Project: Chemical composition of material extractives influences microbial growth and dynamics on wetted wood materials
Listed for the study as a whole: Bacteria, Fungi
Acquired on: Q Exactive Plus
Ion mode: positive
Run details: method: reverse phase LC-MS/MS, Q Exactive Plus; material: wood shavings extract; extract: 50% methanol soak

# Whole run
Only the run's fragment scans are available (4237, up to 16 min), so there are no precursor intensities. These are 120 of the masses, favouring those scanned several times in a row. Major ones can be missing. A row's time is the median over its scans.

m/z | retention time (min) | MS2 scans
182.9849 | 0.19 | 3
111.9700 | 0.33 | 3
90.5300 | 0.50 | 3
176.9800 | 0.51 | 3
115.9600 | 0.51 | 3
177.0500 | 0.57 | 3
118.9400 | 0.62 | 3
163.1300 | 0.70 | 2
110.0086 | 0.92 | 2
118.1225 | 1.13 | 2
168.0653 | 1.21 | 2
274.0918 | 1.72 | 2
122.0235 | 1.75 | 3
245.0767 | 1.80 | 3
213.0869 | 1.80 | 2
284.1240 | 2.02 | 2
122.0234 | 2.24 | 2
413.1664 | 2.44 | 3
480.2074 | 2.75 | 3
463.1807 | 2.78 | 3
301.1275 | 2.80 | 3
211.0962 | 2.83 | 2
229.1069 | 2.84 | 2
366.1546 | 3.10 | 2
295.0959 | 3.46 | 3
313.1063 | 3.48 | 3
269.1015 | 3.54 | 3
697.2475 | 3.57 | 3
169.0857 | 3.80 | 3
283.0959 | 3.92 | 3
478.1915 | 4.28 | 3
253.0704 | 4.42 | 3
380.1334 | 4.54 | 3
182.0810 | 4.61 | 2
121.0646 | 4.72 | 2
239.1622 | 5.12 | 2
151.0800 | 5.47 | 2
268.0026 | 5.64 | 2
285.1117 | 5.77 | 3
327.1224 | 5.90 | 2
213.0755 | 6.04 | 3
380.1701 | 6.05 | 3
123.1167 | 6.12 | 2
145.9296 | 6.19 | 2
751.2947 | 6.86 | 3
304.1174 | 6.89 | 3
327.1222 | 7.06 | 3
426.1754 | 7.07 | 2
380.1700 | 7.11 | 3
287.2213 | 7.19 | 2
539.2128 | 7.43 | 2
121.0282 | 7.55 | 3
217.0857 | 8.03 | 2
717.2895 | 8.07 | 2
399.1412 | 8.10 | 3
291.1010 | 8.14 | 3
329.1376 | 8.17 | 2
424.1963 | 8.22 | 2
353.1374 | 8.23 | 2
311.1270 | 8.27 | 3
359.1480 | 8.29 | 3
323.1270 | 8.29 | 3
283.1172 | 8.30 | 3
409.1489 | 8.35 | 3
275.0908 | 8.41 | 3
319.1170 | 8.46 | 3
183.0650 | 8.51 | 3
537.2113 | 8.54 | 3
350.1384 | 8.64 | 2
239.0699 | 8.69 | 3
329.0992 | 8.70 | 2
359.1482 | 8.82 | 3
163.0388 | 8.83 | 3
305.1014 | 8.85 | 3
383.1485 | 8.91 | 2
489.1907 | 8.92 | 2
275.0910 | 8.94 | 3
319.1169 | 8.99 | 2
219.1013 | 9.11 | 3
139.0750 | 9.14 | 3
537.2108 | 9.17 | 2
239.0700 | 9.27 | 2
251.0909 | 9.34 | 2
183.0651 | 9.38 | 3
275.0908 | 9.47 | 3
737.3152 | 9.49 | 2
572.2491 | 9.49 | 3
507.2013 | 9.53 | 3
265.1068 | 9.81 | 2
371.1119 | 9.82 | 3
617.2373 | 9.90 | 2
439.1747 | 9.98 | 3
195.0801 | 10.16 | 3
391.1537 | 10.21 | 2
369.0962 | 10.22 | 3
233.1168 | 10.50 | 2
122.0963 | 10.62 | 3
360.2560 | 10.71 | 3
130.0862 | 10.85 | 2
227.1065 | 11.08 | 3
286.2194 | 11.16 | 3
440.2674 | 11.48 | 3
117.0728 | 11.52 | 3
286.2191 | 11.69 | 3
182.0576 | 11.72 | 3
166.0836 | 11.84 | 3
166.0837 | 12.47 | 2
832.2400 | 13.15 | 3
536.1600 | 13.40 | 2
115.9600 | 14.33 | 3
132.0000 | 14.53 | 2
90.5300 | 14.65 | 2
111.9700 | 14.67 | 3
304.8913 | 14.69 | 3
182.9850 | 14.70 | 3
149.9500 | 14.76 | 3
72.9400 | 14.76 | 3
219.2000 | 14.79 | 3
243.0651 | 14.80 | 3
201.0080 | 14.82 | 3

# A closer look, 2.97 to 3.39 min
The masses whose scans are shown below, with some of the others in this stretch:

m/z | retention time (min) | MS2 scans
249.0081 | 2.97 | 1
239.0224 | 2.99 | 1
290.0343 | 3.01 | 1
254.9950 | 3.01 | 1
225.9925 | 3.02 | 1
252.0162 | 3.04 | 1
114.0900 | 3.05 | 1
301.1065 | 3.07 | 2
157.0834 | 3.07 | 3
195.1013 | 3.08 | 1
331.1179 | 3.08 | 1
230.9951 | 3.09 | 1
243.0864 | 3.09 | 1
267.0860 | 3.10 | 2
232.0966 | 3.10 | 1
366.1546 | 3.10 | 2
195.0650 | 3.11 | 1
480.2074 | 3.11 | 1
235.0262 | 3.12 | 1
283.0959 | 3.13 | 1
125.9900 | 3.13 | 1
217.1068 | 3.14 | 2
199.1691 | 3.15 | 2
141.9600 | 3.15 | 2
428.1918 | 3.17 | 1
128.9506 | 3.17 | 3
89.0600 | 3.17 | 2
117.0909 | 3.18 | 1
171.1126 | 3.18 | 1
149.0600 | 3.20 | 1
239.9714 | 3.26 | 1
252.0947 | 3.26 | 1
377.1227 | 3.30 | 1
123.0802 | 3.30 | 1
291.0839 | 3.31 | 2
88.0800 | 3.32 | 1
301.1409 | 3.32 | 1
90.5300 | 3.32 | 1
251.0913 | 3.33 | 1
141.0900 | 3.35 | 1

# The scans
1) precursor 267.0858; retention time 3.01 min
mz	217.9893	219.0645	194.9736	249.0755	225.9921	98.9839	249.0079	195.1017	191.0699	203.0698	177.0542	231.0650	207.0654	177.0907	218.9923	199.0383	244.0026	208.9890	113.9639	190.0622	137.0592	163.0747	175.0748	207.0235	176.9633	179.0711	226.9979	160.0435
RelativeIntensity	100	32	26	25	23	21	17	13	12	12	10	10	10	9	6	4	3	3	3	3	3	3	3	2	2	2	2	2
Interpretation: Precursor loses H2O to 249.0755, CH2O2 + H2O to 203.0698. Likely formula C13H14O6 ([M+H]+, ion C13H15O6+). Some main peaks are unassigned, so the spectrum may be mixed.

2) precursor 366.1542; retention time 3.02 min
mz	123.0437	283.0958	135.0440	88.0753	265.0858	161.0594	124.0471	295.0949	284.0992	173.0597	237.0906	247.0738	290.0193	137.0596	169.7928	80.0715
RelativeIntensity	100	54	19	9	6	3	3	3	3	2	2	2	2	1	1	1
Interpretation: Likely formula C18H20O7 ([M+NH4]+, ion C18H24NO7+). Estimated probability 0.84.
Possible structures for C18H20O7 [M+NH4]+ (probability): 13% 3,3'-bisdemethyltanegool, OCC1C(c2ccc(O)c(O)c2)OCC1C(O)c1ccc(O)c(O)c1; 87% something else

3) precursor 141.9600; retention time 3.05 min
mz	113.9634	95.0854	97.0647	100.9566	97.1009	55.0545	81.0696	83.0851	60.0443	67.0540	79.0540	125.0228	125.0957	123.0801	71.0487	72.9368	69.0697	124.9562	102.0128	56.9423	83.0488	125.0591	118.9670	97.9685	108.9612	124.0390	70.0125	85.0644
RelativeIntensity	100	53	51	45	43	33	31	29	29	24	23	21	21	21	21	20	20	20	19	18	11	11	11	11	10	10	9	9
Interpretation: No confident formula. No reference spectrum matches.

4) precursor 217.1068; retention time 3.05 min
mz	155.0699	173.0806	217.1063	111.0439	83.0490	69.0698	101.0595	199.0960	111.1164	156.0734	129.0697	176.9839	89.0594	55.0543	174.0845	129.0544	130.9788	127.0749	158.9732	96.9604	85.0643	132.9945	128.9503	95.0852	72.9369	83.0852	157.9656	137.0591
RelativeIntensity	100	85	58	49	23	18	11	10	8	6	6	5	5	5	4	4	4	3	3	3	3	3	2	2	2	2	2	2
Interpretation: Ion formula C10H17O5+; adduct and structure open. Estimated probability 0.99.

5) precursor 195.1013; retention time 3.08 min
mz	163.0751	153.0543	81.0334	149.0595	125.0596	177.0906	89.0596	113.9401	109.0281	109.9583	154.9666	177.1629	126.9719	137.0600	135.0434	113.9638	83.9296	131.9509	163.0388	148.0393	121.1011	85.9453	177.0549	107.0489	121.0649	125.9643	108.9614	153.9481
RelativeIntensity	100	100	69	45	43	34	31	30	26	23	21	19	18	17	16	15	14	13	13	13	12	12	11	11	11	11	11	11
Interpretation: Likely formula C11H14O3 ([M+H]+, ion C11H15O3+). Estimated probability 0.92.

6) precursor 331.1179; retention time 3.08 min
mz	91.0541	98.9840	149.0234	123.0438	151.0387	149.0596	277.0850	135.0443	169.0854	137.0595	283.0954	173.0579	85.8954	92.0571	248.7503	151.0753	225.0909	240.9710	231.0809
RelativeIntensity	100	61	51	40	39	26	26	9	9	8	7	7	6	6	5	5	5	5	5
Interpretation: Precursor loses 3 H2O to 277.0850. Likely formula C18H18O6 ([M+H]+, ion C18H19O6+). Estimated probability 0.82.

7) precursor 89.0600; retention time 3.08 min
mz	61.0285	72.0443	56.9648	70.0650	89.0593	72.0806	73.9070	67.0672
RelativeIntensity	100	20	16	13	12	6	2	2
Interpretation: Precursor loses C2H4 to 61.0285. Small ions: 61.0285 C2H5O2+. No confident formula. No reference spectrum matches.

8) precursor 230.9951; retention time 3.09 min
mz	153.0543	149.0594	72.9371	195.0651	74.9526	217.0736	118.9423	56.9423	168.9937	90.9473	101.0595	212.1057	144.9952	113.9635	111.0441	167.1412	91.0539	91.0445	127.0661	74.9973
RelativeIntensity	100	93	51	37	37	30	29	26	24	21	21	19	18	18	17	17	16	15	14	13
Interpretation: Precursor loses C3H2O3 to 144.9952. Small ions: 91.0539 C7H7+. No confident formula. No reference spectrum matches.

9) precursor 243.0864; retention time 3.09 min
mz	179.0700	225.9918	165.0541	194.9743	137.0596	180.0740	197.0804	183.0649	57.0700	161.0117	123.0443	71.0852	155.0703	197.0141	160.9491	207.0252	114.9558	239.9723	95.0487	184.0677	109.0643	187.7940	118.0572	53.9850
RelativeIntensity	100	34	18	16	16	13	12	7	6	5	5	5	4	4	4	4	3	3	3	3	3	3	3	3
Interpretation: Likely formula C11H14O6 ([M+H]+, ion C11H15O6+). Estimated probability 0.94.

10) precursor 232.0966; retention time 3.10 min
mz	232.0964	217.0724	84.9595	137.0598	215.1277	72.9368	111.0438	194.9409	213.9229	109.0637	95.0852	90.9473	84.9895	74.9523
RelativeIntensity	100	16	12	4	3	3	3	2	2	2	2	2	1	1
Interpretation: Best ion formula, uncertain: C13H14NO3+. A better scan would help confirm this. Estimated probability 0.89.

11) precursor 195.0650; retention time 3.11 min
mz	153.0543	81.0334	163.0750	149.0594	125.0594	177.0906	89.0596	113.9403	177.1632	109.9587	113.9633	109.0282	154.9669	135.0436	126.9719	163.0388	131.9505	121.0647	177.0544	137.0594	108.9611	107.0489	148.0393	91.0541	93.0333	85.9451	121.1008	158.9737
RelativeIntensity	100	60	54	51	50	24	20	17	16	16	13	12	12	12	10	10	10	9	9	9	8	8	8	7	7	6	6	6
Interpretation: Precursor loses CH4O to 163.0388, C2H2O to 153.0543, CH2O2 to 149.0594, C2H4O2 to 135.0436. Likely formula C10H10O4 ([M+H]+, ion C10H11O4+). Estimated probability 0.78.

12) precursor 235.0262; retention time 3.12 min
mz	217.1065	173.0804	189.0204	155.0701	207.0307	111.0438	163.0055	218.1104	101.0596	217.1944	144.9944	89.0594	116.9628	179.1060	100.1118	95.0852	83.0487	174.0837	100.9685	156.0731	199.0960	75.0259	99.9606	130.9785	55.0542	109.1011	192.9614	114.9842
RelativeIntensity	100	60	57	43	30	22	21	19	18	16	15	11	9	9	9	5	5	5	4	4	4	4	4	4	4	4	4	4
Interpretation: Precursor loses CO to 207.0307, CH2O2 to 189.0204, SO3 to 155.0701. Small ions: 95.0852 C7H11+, 89.0594 C4H9O2+. No confident formula. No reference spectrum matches.

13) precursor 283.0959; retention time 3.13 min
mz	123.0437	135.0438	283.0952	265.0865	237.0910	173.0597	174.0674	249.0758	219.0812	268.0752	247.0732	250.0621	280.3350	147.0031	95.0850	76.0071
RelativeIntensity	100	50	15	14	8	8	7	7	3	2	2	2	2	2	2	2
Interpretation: Ion formula C17H15O4+; adduct and structure open. Estimated probability 0.97.

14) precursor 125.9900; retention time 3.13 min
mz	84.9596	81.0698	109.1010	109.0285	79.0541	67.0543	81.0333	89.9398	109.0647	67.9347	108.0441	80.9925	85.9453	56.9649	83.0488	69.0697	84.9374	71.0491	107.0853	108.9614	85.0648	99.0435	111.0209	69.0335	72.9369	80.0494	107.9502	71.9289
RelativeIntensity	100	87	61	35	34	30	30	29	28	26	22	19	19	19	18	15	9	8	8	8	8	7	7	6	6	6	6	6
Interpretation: No confident formula. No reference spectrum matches.

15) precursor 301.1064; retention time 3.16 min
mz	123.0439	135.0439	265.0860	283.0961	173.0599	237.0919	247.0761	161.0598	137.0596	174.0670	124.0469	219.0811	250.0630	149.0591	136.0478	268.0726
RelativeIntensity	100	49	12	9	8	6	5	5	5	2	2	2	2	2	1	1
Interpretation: Ion formula C17H17O5+; adduct and structure open. Estimated probability 0.99.

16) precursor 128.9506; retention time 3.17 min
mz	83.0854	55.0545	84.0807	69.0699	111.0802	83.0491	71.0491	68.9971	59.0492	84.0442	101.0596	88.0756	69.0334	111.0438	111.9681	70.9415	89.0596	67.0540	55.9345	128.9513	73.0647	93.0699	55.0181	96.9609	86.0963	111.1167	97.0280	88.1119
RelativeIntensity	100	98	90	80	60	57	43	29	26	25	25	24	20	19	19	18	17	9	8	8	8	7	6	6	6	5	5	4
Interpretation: No confident formula. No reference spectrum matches.

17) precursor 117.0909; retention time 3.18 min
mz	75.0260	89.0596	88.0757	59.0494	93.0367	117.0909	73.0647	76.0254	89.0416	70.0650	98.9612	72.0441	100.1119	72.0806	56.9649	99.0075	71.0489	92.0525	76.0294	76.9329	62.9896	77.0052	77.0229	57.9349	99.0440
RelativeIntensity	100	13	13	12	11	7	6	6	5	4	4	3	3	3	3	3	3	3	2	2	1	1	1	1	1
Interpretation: Precursor loses C2H4 to 89.0596. Ion formula C6H13O2+; adduct and structure open. A better scan would help confirm this. Some main peaks are unassigned, so the spectrum may be mixed.

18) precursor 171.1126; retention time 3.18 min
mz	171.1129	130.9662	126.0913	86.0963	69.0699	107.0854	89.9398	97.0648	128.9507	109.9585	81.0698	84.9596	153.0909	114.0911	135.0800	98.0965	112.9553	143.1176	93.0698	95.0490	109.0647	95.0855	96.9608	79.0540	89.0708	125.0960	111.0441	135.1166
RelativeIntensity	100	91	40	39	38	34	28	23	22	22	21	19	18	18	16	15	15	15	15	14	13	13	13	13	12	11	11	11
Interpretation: Precursor loses CO to 143.1176, CH3NO to 126.0913. Best ion formula, uncertain: C8H15N2O2+.

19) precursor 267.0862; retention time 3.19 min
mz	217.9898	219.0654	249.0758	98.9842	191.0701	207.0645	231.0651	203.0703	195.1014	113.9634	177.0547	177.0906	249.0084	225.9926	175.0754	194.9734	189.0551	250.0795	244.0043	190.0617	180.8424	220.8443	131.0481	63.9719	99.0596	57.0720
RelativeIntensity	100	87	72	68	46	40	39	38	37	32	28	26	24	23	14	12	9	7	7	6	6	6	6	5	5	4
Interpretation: Precursor loses H2O to 249.0758, 2 H2O to 231.0651, C2H4O2 to 207.0645, CH2O2 + H2O to 203.0703. Likely formula C13H14O6 ([M+H]+, ion C13H15O6+). Estimated probability 0.98.

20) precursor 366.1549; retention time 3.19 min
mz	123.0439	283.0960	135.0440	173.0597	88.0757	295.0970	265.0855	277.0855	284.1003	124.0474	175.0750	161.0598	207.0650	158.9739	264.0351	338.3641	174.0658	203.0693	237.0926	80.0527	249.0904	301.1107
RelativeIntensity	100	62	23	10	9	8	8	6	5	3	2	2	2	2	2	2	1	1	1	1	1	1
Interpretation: Likely formula C18H20O7 ([M+NH4]+, ion C18H24NO7+). Estimated probability 0.84.
Possible structures for C18H20O7 [M+NH4]+ (probability): 13% 3,3'-bisdemethyltanegool, OCC1C(c2ccc(O)c(O)c2)OCC1C(O)c1ccc(O)c(O)c1; 87% something else

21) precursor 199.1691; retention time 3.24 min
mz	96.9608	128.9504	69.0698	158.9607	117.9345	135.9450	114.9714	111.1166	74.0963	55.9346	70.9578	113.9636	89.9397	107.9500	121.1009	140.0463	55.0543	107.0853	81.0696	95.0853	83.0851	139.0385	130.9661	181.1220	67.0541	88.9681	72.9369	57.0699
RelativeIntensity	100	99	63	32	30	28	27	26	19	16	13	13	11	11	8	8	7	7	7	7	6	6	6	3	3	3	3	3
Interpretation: Likely formula C12H22O2 ([M+H]+, ion C12H23O2+). Some main peaks are unassigned, so the spectrum may be mixed.

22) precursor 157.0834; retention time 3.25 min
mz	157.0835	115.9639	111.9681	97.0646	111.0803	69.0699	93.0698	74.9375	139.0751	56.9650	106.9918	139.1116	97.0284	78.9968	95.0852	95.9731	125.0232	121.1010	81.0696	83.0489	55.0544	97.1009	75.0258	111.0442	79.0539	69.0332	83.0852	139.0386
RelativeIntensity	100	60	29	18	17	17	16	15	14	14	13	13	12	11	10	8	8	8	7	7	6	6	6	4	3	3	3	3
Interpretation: Best ion formula, uncertain: C6H14NaO3+. Another ion of the same compound would help confirm this.

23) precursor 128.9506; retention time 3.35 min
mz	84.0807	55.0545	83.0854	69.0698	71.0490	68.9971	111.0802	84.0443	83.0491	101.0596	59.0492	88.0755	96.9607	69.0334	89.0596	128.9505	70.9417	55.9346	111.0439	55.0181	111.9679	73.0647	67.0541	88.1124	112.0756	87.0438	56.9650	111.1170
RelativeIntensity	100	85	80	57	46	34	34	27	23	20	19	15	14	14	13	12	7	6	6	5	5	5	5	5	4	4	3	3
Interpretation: No confident formula. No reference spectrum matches.

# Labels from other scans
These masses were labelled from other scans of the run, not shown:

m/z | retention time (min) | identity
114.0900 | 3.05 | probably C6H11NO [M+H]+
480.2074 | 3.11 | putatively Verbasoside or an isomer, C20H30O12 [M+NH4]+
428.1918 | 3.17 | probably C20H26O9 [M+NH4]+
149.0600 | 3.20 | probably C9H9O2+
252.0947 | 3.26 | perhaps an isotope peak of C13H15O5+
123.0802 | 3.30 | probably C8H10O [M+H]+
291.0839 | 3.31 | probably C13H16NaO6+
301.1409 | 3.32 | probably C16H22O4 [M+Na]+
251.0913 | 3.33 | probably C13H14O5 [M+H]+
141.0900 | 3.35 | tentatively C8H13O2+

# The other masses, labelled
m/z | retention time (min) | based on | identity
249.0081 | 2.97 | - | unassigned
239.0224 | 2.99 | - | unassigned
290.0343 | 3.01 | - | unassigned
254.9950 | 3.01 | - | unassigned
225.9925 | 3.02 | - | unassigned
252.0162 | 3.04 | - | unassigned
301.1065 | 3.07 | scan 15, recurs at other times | C17H17O5+ (perhaps background, or a peak's tail)
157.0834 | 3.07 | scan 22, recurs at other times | tentatively C6H14NaO3+ (perhaps background, or a peak's tail)
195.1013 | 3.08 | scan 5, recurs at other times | probably C11H14O3 [M+H]+ (perhaps background, or a peak's tail)
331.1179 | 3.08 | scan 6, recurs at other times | probably C18H18O6 [M+H]+ (perhaps background, or a peak's tail)
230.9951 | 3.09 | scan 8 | unassigned
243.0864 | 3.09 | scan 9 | probably C11H14O6 [M+H]+
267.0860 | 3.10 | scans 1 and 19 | probably C13H14O6 [M+H]+ (the spectrum may be mixed)
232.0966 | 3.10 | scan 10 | tentatively C13H14NO3+
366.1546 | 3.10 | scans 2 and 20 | probably C18H20O7 [M+NH4]+
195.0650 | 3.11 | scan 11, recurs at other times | probably C10H10O4 [M+H]+ (perhaps background, or a peak's tail)
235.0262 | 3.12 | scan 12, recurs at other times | unassigned (perhaps background, or a peak's tail)
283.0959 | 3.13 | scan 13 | C17H15O4+
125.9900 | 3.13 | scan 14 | unassigned
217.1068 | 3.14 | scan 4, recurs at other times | C10H17O5+ (perhaps background, or a peak's tail)
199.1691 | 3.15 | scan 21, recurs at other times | probably C12H22O2 [M+H]+ (the spectrum may be mixed) (perhaps background, or a peak's tail)
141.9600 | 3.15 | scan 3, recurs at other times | unassigned (perhaps background, or a peak's tail)
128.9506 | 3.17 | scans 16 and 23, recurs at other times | unassigned (perhaps background, or a peak's tail)
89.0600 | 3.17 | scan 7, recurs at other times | unassigned (perhaps background, or a peak's tail)
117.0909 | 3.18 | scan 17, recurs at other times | probably C6H13O2+ (the spectrum may be mixed) (perhaps background, or a peak's tail)
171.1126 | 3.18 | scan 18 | tentatively C8H15N2O2+
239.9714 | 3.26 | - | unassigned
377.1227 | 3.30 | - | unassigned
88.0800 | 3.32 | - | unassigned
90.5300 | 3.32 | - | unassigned